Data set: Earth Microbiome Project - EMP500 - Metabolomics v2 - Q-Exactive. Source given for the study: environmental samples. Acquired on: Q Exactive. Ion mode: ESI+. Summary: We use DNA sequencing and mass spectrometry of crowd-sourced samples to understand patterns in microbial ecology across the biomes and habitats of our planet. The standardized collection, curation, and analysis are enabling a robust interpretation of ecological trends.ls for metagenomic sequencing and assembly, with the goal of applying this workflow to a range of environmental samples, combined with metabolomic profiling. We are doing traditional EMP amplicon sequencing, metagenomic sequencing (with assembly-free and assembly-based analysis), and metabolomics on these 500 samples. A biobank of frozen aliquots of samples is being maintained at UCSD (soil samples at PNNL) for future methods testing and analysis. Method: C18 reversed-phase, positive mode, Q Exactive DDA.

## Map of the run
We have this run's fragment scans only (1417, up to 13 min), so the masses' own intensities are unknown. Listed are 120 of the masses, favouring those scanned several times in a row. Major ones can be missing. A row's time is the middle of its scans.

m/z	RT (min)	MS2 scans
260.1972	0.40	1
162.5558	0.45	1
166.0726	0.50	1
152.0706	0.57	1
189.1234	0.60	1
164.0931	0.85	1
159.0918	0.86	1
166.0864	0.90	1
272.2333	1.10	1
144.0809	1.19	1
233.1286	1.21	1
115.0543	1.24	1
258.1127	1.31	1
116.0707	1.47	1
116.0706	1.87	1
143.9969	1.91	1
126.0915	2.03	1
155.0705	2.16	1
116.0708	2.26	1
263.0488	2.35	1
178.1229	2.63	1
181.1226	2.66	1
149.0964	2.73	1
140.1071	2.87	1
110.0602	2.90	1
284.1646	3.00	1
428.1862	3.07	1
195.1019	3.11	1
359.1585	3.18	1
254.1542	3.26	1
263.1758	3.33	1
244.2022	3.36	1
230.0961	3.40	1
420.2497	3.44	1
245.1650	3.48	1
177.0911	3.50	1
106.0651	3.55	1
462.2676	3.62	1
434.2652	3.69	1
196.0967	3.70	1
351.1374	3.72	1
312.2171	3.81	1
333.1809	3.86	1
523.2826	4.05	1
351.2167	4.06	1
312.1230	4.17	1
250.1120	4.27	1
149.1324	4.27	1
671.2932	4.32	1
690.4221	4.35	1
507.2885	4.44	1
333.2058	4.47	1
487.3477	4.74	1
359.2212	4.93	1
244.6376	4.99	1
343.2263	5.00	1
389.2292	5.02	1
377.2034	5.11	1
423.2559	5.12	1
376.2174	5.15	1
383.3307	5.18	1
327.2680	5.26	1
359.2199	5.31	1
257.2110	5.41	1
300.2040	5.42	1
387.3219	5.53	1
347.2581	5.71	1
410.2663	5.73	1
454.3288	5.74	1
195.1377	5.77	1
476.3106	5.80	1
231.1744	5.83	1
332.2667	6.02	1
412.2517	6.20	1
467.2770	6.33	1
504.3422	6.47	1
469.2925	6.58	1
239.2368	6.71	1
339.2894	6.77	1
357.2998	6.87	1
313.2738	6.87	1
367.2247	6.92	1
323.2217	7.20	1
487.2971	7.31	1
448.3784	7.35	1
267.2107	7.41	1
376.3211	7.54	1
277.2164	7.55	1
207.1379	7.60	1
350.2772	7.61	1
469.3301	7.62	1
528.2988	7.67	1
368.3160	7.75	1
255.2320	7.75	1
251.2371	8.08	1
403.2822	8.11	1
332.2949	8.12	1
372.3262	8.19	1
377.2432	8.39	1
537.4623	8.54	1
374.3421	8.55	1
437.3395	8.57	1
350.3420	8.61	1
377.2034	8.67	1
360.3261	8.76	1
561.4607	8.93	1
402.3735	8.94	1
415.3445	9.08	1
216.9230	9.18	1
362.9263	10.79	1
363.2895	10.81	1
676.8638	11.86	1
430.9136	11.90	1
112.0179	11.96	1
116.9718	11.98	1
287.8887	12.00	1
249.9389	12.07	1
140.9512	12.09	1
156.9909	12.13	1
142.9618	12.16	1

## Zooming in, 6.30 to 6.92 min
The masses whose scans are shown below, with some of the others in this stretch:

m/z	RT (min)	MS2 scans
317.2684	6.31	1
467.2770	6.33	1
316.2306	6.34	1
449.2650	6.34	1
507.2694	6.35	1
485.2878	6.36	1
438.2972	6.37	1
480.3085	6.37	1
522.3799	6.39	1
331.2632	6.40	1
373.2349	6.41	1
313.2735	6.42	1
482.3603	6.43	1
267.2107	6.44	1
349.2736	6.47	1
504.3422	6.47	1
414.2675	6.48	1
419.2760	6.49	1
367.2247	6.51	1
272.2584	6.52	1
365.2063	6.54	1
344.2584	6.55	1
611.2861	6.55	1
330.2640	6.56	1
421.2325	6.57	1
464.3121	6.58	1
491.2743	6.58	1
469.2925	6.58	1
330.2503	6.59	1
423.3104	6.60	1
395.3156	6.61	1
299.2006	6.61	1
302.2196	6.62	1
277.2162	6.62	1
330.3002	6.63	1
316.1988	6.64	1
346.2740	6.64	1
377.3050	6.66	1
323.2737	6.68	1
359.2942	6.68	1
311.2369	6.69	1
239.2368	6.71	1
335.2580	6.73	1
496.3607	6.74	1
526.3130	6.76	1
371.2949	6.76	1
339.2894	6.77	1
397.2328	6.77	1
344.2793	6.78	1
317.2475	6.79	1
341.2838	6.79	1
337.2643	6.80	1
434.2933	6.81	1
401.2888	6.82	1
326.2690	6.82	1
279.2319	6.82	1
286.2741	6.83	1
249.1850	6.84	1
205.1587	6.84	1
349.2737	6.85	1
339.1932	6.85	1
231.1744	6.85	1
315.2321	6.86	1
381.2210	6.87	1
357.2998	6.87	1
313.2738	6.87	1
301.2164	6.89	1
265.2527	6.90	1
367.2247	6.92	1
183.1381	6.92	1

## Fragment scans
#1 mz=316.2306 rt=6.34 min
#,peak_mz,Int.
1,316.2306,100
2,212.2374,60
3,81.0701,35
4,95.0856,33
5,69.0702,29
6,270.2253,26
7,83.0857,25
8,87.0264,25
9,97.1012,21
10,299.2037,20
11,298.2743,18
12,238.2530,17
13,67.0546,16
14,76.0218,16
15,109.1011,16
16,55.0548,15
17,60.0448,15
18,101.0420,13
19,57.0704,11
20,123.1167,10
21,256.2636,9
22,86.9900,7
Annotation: C17H34NO2S+; most likely C17H33NO2S as [M+H]+. No structure assigned. Confidence 0.95.
Candidates for C17H33NO2S [M+H]+, with the chance of each:
  2-tridecyl-1,3-thiazolidine-4-carboxylic acid, CCCCCCCCCCCCCC1NC(C(=O)O)CS1, p=42%
  something else, p=58%
Peaks:
  55.0548 C4H7+
  57.0704 C4H9+
  60.0448 C2H6NO+
  67.0546 C5H7+
  69.0702 C5H9+
  76.0218 C2H6NS+
  81.0701 C6H9+
  83.0857 C6H11+
  86.9900 C3H3OS+
  87.0264 C4H7S+
  95.0856 C7H11+
  97.1012 C7H13+
  101.0420 C5H9S+
  109.1011 C8H13+
  123.1167 C9H15+ loss of C8H19NO2S
  212.2374 C14H30N+ loss of C3H4O2S
  238.2530 C16H32N+ loss of CH2O2S
  256.2636 C16H34NO+ loss of COS
  270.2253 C16H32NS+ loss of CH2O2
  299.2037 C17H31O2S+ loss of NH3
  316.2306 C17H34NO2S+ (precursor)

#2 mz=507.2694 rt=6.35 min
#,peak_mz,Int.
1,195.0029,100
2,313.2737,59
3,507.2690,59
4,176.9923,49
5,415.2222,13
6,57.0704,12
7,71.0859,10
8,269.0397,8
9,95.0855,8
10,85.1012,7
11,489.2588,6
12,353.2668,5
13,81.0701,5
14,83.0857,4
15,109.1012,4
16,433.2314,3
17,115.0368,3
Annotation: Lipid LPG 16:0 (C22H45O9P, [M+Na]+); chains and positions are not fixed. Confidence 0.93.
Peaks:
  57.0704 C4H9+
  71.0859 C5H11+
  81.0701 C6H9+
  83.0857 C6H11+
  85.1012 C6H13+
  95.0855 C7H11+
  176.9923 C3H7NaO5P+
  195.0029 C3H9NaO6P+
  269.0397 C6H15NaO8P+
  313.2737 C19H37O3+ loss of C3H8NaO6P
  353.2668 C19H38NaO4+ loss of C3H7O5P
  415.2222 C19H37NaO6P+ loss of C3H8O3
  489.2588 C22H43NaO8P+ loss of H2O
  507.2690 C22H45NaO9P+ (precursor)

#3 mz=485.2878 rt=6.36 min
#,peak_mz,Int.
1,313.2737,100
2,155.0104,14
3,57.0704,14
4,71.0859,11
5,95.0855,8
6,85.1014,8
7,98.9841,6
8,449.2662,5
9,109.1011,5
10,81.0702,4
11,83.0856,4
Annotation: Appears at about the same time as scan 2, and together they fit one molecule, C22H45O9P, as [M+Na]+ there and [M+H]+ here. [M+H]+ of C22H45O9P. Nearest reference: LPG 16:0; the fit is partial.
Peaks:
  109.1011 C8H13+
  155.0104 C3H8O5P+
  313.2737 C19H37O3+ loss of C3H9O6P
  449.2662 C22H42O7P+ loss of 2 H2O

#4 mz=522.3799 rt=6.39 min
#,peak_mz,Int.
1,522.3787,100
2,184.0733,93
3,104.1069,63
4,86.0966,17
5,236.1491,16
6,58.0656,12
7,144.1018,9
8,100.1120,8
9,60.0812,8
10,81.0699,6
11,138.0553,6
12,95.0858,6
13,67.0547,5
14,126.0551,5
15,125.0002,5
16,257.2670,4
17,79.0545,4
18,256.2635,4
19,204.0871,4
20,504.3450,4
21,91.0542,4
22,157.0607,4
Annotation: [M+H]+ of LDGTS 20:4, C30H51NO6 (rule-based lipid annotation).
Peaks:
  58.0656 C3H8N+
  67.0547 C5H7+
  79.0545 C6H7+
  81.0699 C6H9+
  95.0858 C7H11+
  100.1120 C6H14N+
  126.0551 C6H8NO2+
  138.0553 C7H8NO2+
  144.1018 C7H14NO2+
  204.0871 C8H14NO5+
  236.1491 C10H22NO5+
  256.2635 C16H34NO+
  522.3787 C30H52NO6+ (precursor)

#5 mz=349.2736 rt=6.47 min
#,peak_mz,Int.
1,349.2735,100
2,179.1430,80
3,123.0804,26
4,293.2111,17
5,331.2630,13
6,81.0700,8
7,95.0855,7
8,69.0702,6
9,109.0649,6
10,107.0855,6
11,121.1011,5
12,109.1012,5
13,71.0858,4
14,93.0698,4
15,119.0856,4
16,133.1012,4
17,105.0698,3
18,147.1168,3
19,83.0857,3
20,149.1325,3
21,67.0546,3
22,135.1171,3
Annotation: Composition C22H37O3+; not identified further. Confidence 0.99.
Peaks:
  69.0702 C5H9+
  71.0858 C5H11+
  81.0700 C6H9+
  83.0857 C6H11+
  93.0698 C7H9+
  95.0855 C7H11+
  105.0698 C8H9+
  107.0855 C8H11+
  109.0649 C7H9O+
  109.1012 C8H13+
  119.0856 C9H11+
  121.1011 C9H13+
  123.0804 C8H11O+
  133.1012 C10H13+
  147.1168 C11H15+
  179.1430 C12H19O+ loss of C10H18O2
  293.2111 C18H29O3+ loss of C4H8
  331.2630 C22H35O2+ loss of H2O
  349.2735 C22H37O3+ (precursor)

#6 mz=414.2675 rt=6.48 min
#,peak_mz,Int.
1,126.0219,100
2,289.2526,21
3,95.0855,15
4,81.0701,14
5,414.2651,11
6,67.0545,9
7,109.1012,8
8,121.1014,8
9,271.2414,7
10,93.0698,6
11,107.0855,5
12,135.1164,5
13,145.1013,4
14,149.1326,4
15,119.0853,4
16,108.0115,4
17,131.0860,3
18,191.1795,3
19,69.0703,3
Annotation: A weak lead: FA 20:3 amide of taurine, C22H39NO4S, [M+H]+. Confidence 0.94.
Peaks:
  67.0545 C5H7+
  81.0701 C6H9+
  93.0698 C7H9+
  95.0855 C7H11+
  107.0855 C8H11+
  109.1012 C8H13+
  121.1014 C9H13+
  126.0219 C2H8NO3S+
  135.1164 C10H15+
  145.1013 C11H13+
  149.1326 C11H17+
  271.2414 C20H31+
  289.2526 C20H33O+ loss of C2H7NO3S
  414.2651 C22H40NO4S+ (precursor)

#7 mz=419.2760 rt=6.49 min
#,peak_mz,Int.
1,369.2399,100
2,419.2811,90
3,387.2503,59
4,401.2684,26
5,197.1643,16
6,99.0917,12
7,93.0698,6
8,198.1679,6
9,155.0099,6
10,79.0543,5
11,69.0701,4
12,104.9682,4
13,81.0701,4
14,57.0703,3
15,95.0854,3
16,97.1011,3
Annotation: Precursor loses CH4O to 387.2503. Fragments with one fitting formula: 99.0917 C5H11N2+, 93.0698 C7H9+. Formula candidates: C20H39N2O7+, score 0.40. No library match.

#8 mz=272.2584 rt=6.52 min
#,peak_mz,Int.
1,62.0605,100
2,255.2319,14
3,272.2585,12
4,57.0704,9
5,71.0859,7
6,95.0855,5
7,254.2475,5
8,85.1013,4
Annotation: [M+H]+, C16H33NO2, CCCCCCCCCCCCCC(=O)NCCO, Myristoyl Ethanolamide [level 2] Shorthand NAE 14:0. The spectrum does not place double bonds or branches.
Peaks:
  57.0704 C4H9+
  62.0605 C2H8NO+
  71.0859 C5H11+
  85.1013 C6H13+ loss of C10H21NO2
  95.0855 C7H11+
  254.2475 C16H32NO+ loss of H2O
  272.2585 C16H34NO2+ (precursor)

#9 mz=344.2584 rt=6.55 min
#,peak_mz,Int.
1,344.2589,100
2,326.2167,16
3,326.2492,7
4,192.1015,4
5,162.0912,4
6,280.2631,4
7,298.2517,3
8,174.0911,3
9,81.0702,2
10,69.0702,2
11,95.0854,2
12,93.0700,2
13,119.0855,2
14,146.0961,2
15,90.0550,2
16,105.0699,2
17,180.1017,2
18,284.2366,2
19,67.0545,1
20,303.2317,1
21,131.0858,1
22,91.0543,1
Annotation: Composition C22H34NO2+; not identified further.

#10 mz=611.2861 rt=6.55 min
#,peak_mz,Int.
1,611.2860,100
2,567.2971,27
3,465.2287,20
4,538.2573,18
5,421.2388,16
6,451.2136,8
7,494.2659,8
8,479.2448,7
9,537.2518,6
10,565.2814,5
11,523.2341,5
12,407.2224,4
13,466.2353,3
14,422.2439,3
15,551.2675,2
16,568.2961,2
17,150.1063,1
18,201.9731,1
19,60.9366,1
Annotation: C35H39N4O6+; most likely C35H38N4O6 as [M+H]+. No structure assigned. Confidence 0.97.
Candidates for C35H38N4O6 [M+H]+, with the chance of each:
  CCC1=C(C)C2=NC1=CC1=NC(=C(CC(=O)OC)C3=NC(=CC4=NC(=C2)C(CC)=C4C)C(C)C3CCC(=O)O)C(C(=O)O)=C1C (in silico), p=6%
  CCC1c2cc3[nH]c4c(c3C)C(=O)C(C(=O)O)c4c3nc(cc4[nH]c(cc(n2)C1C)c(C(C)=O)c4C)C(C)C3CCC(=O)OC, p=6%
  something else, p=88%
Peaks:
  451.2136 C28H27N4O2+ loss of C7H12O4
  465.2287 C29H29N4O2+ loss of C6H10O4
  479.2448 C30H31N4O2+ loss of C5H8O4
  523.2341 C31H31N4O4+ loss of C4H8O2
  537.2518 C34H35NO5+•
  565.2814 C34H37N4O4+ loss of CH2O2
  567.2971 C34H39N4O4+ loss of CO2
  611.2860 C35H39N4O6+ (precursor)

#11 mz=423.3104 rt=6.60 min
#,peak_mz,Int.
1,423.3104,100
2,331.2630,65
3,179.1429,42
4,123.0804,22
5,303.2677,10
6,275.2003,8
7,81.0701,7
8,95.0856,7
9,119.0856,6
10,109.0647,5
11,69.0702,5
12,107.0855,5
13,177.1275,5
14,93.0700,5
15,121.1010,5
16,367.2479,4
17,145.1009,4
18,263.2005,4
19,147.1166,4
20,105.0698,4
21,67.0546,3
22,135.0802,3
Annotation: Composition C25H43O5+; not identified further. Confidence 0.97.
Peaks:
  67.0546 C5H7+
  69.0702 C5H9+
  81.0701 C6H9+
  93.0700 C7H9+
  95.0856 C7H11+
  105.0698 C8H9+
  107.0855 C8H11+
  109.0647 C7H9O+
  119.0856 C9H11+
  121.1010 C9H13+
  123.0804 C8H11O+
  135.0802 C9H11O+
  145.1009 C11H13+
  147.1166 C11H15+
  177.1275 C12H17O+
  179.1429 C12H19O+
  263.2005 C17H27O2+ loss of C8H16O3
  275.2003 C18H27O2+ loss of C7H16O3
  303.2677 C21H35O+ loss of C4H8O4
  331.2630 C22H35O2+ loss of C3H8O3
  367.2479 C21H35O5+ loss of C4H8
  423.3104 C25H43O5+ (precursor)

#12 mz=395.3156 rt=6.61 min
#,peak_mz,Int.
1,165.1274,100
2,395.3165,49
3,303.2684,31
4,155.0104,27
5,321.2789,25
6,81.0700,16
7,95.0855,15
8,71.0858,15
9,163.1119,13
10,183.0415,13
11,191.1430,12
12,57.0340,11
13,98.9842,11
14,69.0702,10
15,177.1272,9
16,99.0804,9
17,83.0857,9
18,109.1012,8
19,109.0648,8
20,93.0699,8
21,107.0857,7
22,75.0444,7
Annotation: Composition C24H43O4+; not identified further. Confidence 0.92.
Peaks:
  57.0340 C3H5O+
  69.0702 C5H9+
  71.0858 C5H11+
  75.0444 C3H7O2+
  81.0700 C6H9+
  83.0857 C6H11+
  93.0699 C7H9+
  95.0855 C7H11+
  99.0804 C6H11O+
  107.0857 C8H11+
  109.0648 C7H9O+
  109.1012 C8H13+
  163.1119 C11H15O+
  165.1274 C11H17O+
  177.1272 C12H17O+
  191.1430 C13H19O+
  303.2684 C21H35O+ loss of C3H8O3
  321.2789 C21H37O2+ loss of C3H6O2
  395.3165 C24H43O4+ (precursor)

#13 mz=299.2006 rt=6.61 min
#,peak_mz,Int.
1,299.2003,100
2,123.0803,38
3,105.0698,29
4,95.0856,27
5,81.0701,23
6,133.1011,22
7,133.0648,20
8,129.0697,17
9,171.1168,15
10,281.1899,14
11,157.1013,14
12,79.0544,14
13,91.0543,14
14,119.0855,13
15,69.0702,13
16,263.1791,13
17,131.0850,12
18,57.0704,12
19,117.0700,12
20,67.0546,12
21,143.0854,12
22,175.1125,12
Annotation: Composition C20H27O2+; not identified further. Confidence 1.00.
Peaks:
  57.0704 C4H9+
  67.0546 C5H7+
  69.0702 C5H9+
  79.0544 C6H7+
  81.0701 C6H9+
  91.0543 C7H7+
  95.0856 C7H11+
  105.0698 C8H9+ loss of C12H18O2
  117.0700 C9H9+ loss of C11H18O2
  119.0855 C9H11+ loss of C11H16O2
  123.0803 C8H11O+ loss of C12H16O
  129.0697 C10H9+ loss of C10H18O2
  131.0850 C10H11+ loss of C10H16O2
  133.0648 C9H9O+ loss of C11H18O
  133.1011 C10H13+ loss of C10H14O2
  143.0854 C11H11+ loss of C9H16O2
  157.1013 C12H13+ loss of C8H14O2
  171.1168 C13H15+ loss of C7H12O2
  175.1125 C12H15O+ loss of C8H12O
  263.1791 C20H23+ loss of 2 H2O
  281.1899 C20H25O+ loss of H2O
  299.2003 C20H27O2+ (precursor)

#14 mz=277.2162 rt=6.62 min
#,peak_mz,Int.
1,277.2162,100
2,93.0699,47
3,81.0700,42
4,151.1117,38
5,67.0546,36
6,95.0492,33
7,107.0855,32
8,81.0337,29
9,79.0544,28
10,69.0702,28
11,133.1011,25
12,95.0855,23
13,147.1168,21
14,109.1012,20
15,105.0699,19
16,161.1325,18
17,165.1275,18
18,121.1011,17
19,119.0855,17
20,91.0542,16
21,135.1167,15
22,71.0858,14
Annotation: Composition C18H29O2+; not identified further. Confidence 1.00.
Peaks:
  67.0546 C5H7+
  69.0702 C5H9+
  71.0858 C5H11+
  79.0544 C6H7+ loss of C12H22O2
  81.0337 C5H5O+ loss of C13H24O
  81.0700 C6H9+ loss of C12H20O2
  91.0542 C7H7+ loss of C11H22O2
  93.0699 C7H9+ loss of C11H20O2
  95.0492 C6H7O+ loss of C12H22O
  95.0855 C7H11+ loss of C11H18O2
  105.0699 C8H9+ loss of C10H20O2
  107.0855 C8H11+ loss of C10H18O2
  109.1012 C8H13+ loss of C10H16O2
  119.0855 C9H11+ loss of C9H18O2
  121.1011 C9H13+ loss of C9H16O2
  133.1011 C10H13+ loss of C8H16O2
  135.1167 C10H15+ loss of C8H14O2
  147.1168 C11H15+ loss of C7H14O2
  151.1117 C10H15O+ loss of C8H14O
  161.1325 C12H17+ loss of C6H12O2
  165.1275 C11H17O+ loss of C7H12O
  277.2162 C18H29O2+ (precursor)

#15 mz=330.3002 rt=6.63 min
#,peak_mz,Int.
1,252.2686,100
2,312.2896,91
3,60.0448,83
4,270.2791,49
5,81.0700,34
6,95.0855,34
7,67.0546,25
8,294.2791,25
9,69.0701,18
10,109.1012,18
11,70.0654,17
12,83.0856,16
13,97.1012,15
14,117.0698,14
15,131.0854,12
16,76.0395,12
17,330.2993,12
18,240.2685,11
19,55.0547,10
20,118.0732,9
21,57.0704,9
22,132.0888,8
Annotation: C19H40NO3+; most likely C19H39NO3 as [M+H]+. No structure assigned. Confidence 0.95.
Peaks:
  55.0547 C4H7+
  57.0704 C4H9+
  60.0448 C2H6NO+
  67.0546 C5H7+
  69.0701 C5H9+
  70.0654 C4H8N+
  76.0395 C2H6NO2+
  81.0700 C6H9+
  83.0856 C6H11+
  95.0855 C7H11+
  97.1012 C7H13+
  109.1012 C8H13+
  117.0698 C9H9+
  131.0854 C10H11+
  240.2685 C16H34N+ loss of C3H6O3
  252.2686 C17H34N+ loss of C2H6O3
  270.2791 C17H36NO+ loss of C2H4O2
  294.2791 C19H36NO+ loss of 2 H2O
  312.2896 C19H38NO2+ loss of H2O
  330.2993 C19H40NO3+ (precursor)

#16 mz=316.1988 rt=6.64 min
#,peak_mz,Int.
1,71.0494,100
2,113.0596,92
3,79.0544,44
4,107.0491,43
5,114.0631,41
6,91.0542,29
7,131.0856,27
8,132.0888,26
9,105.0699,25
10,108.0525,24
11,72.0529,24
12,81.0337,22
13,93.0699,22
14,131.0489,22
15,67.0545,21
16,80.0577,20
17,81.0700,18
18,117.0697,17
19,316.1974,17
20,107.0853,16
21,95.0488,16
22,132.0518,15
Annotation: Best ion formula, uncertain: C20H27O3+. What was isolated is the M+1 isotope of that ion. Confidence 0.66.

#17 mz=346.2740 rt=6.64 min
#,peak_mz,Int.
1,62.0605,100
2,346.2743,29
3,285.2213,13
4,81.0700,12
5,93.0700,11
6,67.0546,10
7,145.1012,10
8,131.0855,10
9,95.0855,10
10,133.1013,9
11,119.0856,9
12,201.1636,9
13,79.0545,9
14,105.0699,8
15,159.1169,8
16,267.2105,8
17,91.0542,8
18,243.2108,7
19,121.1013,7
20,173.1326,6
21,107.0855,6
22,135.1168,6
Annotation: Level 3: NAE 20:5 | C22H35NO2 | [M+H]+.
Peaks:
  62.0605 C2H8NO+
  67.0546 C5H7+
  79.0545 C6H7+
  81.0700 C6H9+
  91.0542 C7H7+
  93.0700 C7H9+
  95.0855 C7H11+
  105.0699 C8H9+
  107.0855 C8H11+
  119.0856 C9H11+
  121.1013 C9H13+
  131.0855 C10H11+
  133.1013 C10H13+
  135.1168 C10H15+
  145.1012 C11H13+
  159.1169 C12H15+ loss of C10H21NO2
  173.1326 C13H17+ loss of C9H19NO2
  201.1636 C15H21+ loss of C7H15NO2
  243.2108 C18H27+ loss of C4H9NO2
  267.2105 C20H27+
  285.2213 C20H29O+ loss of C2H7NO
  346.2743 C22H36NO2+ (precursor)

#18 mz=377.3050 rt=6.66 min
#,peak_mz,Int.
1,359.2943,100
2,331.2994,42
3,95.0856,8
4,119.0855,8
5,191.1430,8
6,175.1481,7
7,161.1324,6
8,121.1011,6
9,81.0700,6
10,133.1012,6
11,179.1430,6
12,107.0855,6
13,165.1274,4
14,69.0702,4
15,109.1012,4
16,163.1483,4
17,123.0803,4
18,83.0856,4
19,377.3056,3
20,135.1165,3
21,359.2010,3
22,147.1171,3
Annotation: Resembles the [M+H-2H2O]+ spectrum of FA 18:2;O3 (m/z 293.2111); the precursor differs by +C6H12. 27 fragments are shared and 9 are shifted. That gives C24H41O3+. Probably C6H12 more (longer chain); the site is not known. Treat the relationship as a lead only.
Peaks:
  69.0702 C5H9+
  81.0700 C6H9+
  83.0856 C6H11+
  95.0856 C7H11+
  107.0855 C8H11+
  109.1012 C8H13+
  119.0855 C9H11+
  121.1011 C9H13+
  123.0803 C8H11O+
  133.1012 C10H13+
  135.1165 C10H15+
  147.1171 C11H15+
  161.1324 C12H17+
  163.1483 C12H19+
  175.1481 C13H19+
  179.1430 C12H19O+ loss of C12H22O2
  191.1430 C13H19O+ loss of C11H22O2
  331.2994 C23H39O+ loss of CH2O2
  359.2943 C24H39O2+ loss of H2O
  377.3056 C24H41O3+ (precursor)

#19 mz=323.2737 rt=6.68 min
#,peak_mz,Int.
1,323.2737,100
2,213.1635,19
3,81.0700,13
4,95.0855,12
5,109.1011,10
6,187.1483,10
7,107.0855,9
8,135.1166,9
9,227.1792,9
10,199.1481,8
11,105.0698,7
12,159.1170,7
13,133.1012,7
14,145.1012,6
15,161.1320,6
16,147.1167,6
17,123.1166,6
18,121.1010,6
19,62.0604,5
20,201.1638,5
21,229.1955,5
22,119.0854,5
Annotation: Composition C24H35+; not identified further. Confidence 0.94.
Peaks:
  81.0700 C6H9+
  95.0855 C7H11+
  105.0698 C8H9+
  107.0855 C8H11+
  109.1011 C8H13+
  119.0854 C9H11+
  121.1010 C9H13+
  123.1166 C9H15+
  133.1012 C10H13+ loss of C14H22
  135.1166 C10H15+ loss of C14H20
  145.1012 C11H13+ loss of C13H22
  147.1167 C11H15+ loss of C13H20
  159.1170 C12H15+ loss of C12H20
  161.1320 C12H17+ loss of C12H18
  187.1483 C14H19+ loss of C10H16
  199.1481 C15H19+ loss of C9H16
  201.1638 C15H21+ loss of C9H14
  213.1635 C16H21+ loss of C8H14
  227.1792 C17H23+ loss of C7H12
  229.1955 C17H25+ loss of C7H10
  323.2737 C24H35+ (precursor)

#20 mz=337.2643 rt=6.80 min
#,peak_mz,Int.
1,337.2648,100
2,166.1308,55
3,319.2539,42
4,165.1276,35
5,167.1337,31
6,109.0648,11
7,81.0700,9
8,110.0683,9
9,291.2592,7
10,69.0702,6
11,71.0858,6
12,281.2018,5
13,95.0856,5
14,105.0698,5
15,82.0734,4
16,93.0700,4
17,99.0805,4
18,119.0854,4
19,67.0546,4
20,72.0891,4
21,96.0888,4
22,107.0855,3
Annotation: Precursor loses H2O to 319.2539, CH2O2 to 291.2592. Fragments with one fitting formula: 119.0854 C9H11+, 109.0648 C7H9O+, 107.0855 C8H11+, 105.0698 C8H9+, 99.0805 C6H11O+, 95.0856 C7H11+, 93.0700 C7H9+, 81.0700 C6H9+, 71.0858 C5H11+, 69.0702 C5H9+, 67.0546 C5H7+. No formula scored well. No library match.

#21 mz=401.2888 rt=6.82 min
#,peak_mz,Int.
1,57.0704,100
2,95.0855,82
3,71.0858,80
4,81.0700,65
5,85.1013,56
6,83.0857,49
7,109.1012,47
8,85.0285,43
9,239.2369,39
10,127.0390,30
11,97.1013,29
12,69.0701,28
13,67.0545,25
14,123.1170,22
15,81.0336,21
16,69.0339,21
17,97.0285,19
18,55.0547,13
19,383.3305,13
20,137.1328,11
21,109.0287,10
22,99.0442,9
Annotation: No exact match. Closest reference: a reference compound, CCCCCCCCCCCCCCCC(=O)OCC(O)c1oc(O)c(O)c1O ([M+H]+ 415.2690), shifted by -13.9793 (+H2 -O). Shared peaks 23, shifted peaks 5. Likely C22H40O6, observed as [M+H]+. Probably a carbonyl reduced to CH2; the site is not known. The scaffold is a hypothesis.
Peaks:
  55.0547 C4H7+
  57.0704 C4H9+
  67.0545 C5H7+
  69.0339 C4H5O+
  69.0701 C5H9+
  71.0858 C5H11+
  81.0336 C5H5O+
  81.0700 C6H9+
  83.0857 C6H11+
  85.0285 C4H5O2+
  85.1013 C6H13+
  95.0855 C7H11+
  97.0285 C5H5O2+
  97.1013 C7H13+
  99.0442 C5H7O2+
  109.1012 C8H13+
  123.1170 C9H15+
  127.0390 C6H7O3+
  137.1328 C10H17+
  239.2369 C16H31O+ loss of C6H10O5

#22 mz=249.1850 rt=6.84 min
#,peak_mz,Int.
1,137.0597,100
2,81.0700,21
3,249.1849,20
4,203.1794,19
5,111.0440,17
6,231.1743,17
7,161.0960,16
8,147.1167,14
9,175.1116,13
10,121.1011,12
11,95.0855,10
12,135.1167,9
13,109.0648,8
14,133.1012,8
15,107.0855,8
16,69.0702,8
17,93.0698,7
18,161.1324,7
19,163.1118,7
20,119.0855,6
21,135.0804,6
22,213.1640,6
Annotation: Composition C16H25O2+; not identified further. Confidence 0.99.
Peaks:
  69.0702 C5H9+ loss of C11H16O2
  81.0700 C6H9+ loss of C10H16O2
  93.0698 C7H9+ loss of C9H16O2
  95.0855 C7H11+ loss of C9H14O2
  107.0855 C8H11+ loss of C8H14O2
  109.0648 C7H9O+ loss of C9H16O
  111.0440 C6H7O2+ loss of C10H18
  119.0855 C9H11+ loss of C7H14O2
  121.1011 C9H13+ loss of C7H12O2
  133.1012 C10H13+ loss of C6H12O2
  135.0804 C9H11O+ loss of C7H14O
  135.1167 C10H15+ loss of C6H10O2
  137.0597 C8H9O2+ loss of C8H16
  147.1167 C11H15+ loss of C5H10O2
  161.0960 C11H13O+ loss of C5H12O
  161.1324 C12H17+ loss of C4H8O2
  163.1118 C11H15O+ loss of C5H10O
  175.1116 C12H15O+ loss of C4H10O
  203.1794 C15H23+ loss of CH2O2
  213.1640 C16H21+ loss of 2 H2O
  231.1743 C16H23O+ loss of H2O
  249.1849 C16H25O2+ (precursor)

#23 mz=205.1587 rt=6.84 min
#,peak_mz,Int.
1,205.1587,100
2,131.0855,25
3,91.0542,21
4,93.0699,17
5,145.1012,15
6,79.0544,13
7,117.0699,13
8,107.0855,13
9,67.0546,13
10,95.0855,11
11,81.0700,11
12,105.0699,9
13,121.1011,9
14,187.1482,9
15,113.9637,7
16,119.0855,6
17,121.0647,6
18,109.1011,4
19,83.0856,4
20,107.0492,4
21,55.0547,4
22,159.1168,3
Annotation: Composition C14H21O+; not identified further. Confidence 1.00.
Peaks:
  55.0547 C4H7+ loss of C10H14O
  67.0546 C5H7+ loss of C9H14O
  79.0544 C6H7+ loss of C8H14O
  81.0700 C6H9+ loss of C8H12O
  83.0856 C6H11+ loss of C8H10O
  91.0542 C7H7+ loss of C7H14O
  93.0699 C7H9+ loss of C7H12O
  95.0855 C7H11+ loss of C7H10O
  105.0699 C8H9+ loss of C6H12O
  107.0492 C7H7O+ loss of C7H14
  107.0855 C8H11+ loss of C6H10O
  109.1011 C8H13+ loss of C6H8O
  117.0699 C9H9+ loss of C5H12O
  119.0855 C9H11+ loss of C5H10O
  121.0647 C8H9O+ loss of C6H12
  121.1011 C9H13+ loss of C5H8O
  131.0855 C10H11+ loss of C4H10O
  145.1012 C11H13+ loss of C3H8O
  159.1168 C12H15+ loss of C2H6O
  187.1482 C14H19+ loss of H2O
  205.1587 C14H21O+ (precursor)

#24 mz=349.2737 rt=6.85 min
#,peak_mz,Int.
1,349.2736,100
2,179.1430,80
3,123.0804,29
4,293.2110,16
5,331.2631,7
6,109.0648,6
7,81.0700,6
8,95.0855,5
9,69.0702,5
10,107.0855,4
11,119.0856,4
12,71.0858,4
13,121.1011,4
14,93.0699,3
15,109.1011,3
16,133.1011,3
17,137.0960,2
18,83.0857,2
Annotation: C22H37O3+; most likely C22H36O3 as [M+H]+. No structure assigned. Confidence 0.79.
Candidates for C22H36O3 [M+H]+, with the chance of each:
  12,15-Epoxy-13,14-dimethyleicosa-10,12,14-trienoic acid, CCCCCc1oc(C=CCCCCCCCCC(=O)O)c(C)c1C, p=38%
  something else, p=62%
Peaks:
  69.0702 C5H9+
  71.0858 C5H11+
  81.0700 C6H9+
  93.0699 C7H9+
  95.0855 C7H11+
  107.0855 C8H11+
  109.0648 C7H9O+
  109.1011 C8H13+
  119.0856 C9H11+
  121.1011 C9H13+
  123.0804 C8H11O+
  133.1011 C10H13+
  179.1430 C12H19O+ loss of C10H18O2
  293.2110 C18H29O3+ loss of C4H8
  331.2631 C22H35O2+ loss of H2O
  349.2736 C22H37O3+ (precursor)

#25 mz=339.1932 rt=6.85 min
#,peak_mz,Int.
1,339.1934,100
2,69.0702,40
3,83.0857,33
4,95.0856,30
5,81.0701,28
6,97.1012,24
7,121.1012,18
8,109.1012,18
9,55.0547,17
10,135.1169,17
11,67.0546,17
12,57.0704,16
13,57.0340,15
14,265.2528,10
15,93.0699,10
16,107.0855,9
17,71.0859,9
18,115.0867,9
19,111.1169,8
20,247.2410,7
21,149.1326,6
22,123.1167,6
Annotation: C20H28NaO3+; most likely C20H28O3 as [M+Na]+. No structure assigned. Confidence 0.72.
Peaks:
  55.0547 C4H7+
  57.0340 C3H5O+
  57.0704 C4H9+
  67.0546 C5H7+
  69.0702 C5H9+
  71.0859 C5H11+
  81.0701 C6H9+
  83.0857 C6H11+
  93.0699 C7H9+
  95.0856 C7H11+
  97.1012 C7H13+
  107.0855 C8H11+
  109.1012 C8H13+
  111.1169 C8H15+
  121.1012 C9H13+
  123.1167 C9H15+
  135.1169 C10H15+
  149.1326 C11H17+ loss of C9H11NaO3
  339.1934 C20H28NaO3+ (precursor)

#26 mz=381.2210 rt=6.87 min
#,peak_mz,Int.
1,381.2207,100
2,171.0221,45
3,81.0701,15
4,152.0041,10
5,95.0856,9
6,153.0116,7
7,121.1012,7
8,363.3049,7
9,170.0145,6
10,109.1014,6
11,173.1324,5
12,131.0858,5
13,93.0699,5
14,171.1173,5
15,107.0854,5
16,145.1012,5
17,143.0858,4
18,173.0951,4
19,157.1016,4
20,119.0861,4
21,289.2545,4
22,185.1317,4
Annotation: Formula candidates: C20H33N2O3S+, score 0.57. The first would be C20H32N2O3S as [M+H]+. Assuming C20H33N2O3S+: fragments: 185.1317 C14H17+, 173.1324 C13H17+, 171.1173 C13H15+, 157.1016 C12H13+, 153.0116 C6H5N2OS+, 145.1012 C11H13+, 143.0858 C11H11+, 131.0858 C10H11+, 121.1012 C9H13+, 119.0861 C9H11+, 109.1014 C8H13+, 107.0854 C8H11+, 95.0856 C7H11+, 93.0699 C7H9+, 81.0701 C6H9+. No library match.

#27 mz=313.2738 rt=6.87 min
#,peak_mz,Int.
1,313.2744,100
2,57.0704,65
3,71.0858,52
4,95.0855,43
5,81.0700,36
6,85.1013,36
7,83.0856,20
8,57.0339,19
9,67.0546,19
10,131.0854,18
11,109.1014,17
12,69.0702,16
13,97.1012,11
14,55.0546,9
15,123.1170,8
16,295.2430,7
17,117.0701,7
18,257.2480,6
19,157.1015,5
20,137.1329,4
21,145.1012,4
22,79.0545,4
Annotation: Composition C19H37O3+; not identified further. Confidence 1.00. Class: Glycerolipids.
Peaks:
  55.0546 C4H7+
  57.0339 C3H5O+
  57.0704 C4H9+
  67.0546 C5H7+
  69.0702 C5H9+
  71.0858 C5H11+
  79.0545 C6H7+
  81.0700 C6H9+
  83.0856 C6H11+
  85.1013 C6H13+
  95.0855 C7H11+
  97.1012 C7H13+
  109.1014 C8H13+
  117.0701 C9H9+
  123.1170 C9H15+ loss of C10H22O3
  131.0854 C10H11+
  137.1329 C10H17+ loss of C9H20O3
  145.1012 C11H13+
  257.2480 C16H33O2+ loss of C3H4O
  313.2744 C19H37O3+ (precursor)

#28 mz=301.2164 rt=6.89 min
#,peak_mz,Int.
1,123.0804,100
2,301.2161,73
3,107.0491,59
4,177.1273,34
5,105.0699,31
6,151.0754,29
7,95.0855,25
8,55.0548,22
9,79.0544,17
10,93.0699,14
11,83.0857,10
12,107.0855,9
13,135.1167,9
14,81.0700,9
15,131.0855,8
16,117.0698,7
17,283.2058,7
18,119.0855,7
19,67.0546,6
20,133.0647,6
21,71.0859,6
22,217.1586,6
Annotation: Composition C20H29O2+; not identified further. Confidence 0.99.
Peaks:
  55.0548 C4H7+
  67.0546 C5H7+
  71.0859 C5H11+
  79.0544 C6H7+
  81.0700 C6H9+
  83.0857 C6H11+
  93.0699 C7H9+
  95.0855 C7H11+
  105.0699 C8H9+ loss of C12H20O2
  107.0491 C7H7O+ loss of C13H22O
  107.0855 C8H11+ loss of C12H18O2
  117.0698 C9H9+ loss of C11H20O2
  119.0855 C9H11+ loss of C11H18O2
  123.0804 C8H11O+ loss of C12H18O
  131.0855 C10H11+ loss of C10H18O2
  133.0647 C9H9O+ loss of C11H20O
  135.1167 C10H15+ loss of C10H14O2
  151.0754 C9H11O2+ loss of C11H18
  177.1273 C12H17O+ loss of C8H12O
  217.1586 C15H21O+ loss of C5H8O
  283.2058 C20H27O+ loss of H2O
  301.2161 C20H29O2+ (precursor)

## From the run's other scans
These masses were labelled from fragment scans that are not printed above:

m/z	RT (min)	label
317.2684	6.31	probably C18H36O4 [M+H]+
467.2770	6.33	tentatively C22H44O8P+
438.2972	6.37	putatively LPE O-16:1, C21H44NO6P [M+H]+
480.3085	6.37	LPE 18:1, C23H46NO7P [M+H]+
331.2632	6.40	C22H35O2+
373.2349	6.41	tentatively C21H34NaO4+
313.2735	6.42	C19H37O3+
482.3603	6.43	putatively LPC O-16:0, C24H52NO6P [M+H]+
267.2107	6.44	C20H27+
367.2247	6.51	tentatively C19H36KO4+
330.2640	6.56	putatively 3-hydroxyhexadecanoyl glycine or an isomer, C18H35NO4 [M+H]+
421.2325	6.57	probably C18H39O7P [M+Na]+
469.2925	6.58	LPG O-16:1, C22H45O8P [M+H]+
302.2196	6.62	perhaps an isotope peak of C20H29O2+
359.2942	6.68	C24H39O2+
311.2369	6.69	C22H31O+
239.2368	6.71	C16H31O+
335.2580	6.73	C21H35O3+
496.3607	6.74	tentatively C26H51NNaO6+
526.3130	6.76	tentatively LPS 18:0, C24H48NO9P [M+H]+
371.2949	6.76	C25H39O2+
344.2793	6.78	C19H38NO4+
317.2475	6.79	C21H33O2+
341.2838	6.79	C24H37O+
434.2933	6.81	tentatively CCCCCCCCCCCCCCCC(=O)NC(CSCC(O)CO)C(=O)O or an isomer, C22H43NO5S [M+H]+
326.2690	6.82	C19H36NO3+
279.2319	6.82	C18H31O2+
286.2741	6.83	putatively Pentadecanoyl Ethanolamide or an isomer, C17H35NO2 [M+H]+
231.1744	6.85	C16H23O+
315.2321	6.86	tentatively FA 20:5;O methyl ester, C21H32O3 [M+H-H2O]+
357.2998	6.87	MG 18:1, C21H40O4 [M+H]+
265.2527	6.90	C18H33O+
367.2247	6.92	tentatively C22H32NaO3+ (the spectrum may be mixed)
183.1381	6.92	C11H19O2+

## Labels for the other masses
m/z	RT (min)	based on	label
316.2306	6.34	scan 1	probably C17H33NO2S [M+H]+
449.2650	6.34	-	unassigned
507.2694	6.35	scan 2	LPG 16:0, C22H45O9P [M+Na]+
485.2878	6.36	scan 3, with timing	probably [M+H]+ of the molecule that gives 507.2694 (LPG 16:0)
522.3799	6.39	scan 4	LDGTS 20:4, C30H51NO6 [M+H]+
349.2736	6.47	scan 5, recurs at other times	C22H37O3+ (perhaps background, or a peak's tail)
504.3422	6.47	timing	probably [M+Na]+ of the molecule that gives 482.3603 (putatively LPC O-16:0)
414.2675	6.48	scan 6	tentatively FA 20:3 amide of taurine, C22H39NO4S [M+H]+
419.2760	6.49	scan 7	unassigned
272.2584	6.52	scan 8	putatively Myristoyl Ethanolamide or an isomer, C16H33NO2 [M+H]+
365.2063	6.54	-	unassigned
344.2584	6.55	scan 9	probably C22H34NO2+
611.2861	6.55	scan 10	probably C35H38N4O6 [M+H]+
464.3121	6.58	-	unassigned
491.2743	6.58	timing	probably [M+Na]+ of the molecule that gives 469.2925 (LPG O-16:1)
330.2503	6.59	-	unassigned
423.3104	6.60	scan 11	C25H43O5+
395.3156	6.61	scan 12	C24H43O4+
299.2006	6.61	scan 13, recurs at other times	C20H27O2+ (perhaps background, or a peak's tail)
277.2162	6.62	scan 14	C18H29O2+
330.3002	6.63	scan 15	probably C19H39NO3 [M+H]+
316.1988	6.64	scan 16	perhaps an isotope peak of C20H27O3+
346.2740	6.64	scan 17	NAE 20:5, C22H35NO2 [M+H]+
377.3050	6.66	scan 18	C24H41O3+
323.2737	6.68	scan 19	C24H35+
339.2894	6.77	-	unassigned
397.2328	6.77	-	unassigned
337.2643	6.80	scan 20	unassigned
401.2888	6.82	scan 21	probably C22H40O6 [M+H]+
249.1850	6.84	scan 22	C16H25O2+
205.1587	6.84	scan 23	C14H21O+
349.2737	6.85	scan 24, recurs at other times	probably C22H36O3 [M+H]+ (perhaps background, or a peak's tail)
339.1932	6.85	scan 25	probably C20H28O3 [M+Na]+
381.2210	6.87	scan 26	unassigned
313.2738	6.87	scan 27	C19H37O3+
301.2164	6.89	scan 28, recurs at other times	C20H29O2+ (perhaps background, or a peak's tail)

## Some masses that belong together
- At 6.35 min, 2 masses probably come from one molecule, LPG 16:0 (C22H45O9P): 507.2694 [M+Na]+ and 485.2878 [M+H]+.
- At 6.43 min, 2 masses probably come from one molecule, putatively LPC O-16:0 (C24H52NO6P): 482.3603 [M+H]+ and 504.3422 [M+Na]+.
- At 6.58 min, 2 masses probably come from one molecule, LPG O-16:1 (C22H45O8P): 469.2925 [M+H]+ and 491.2743 [M+Na]+.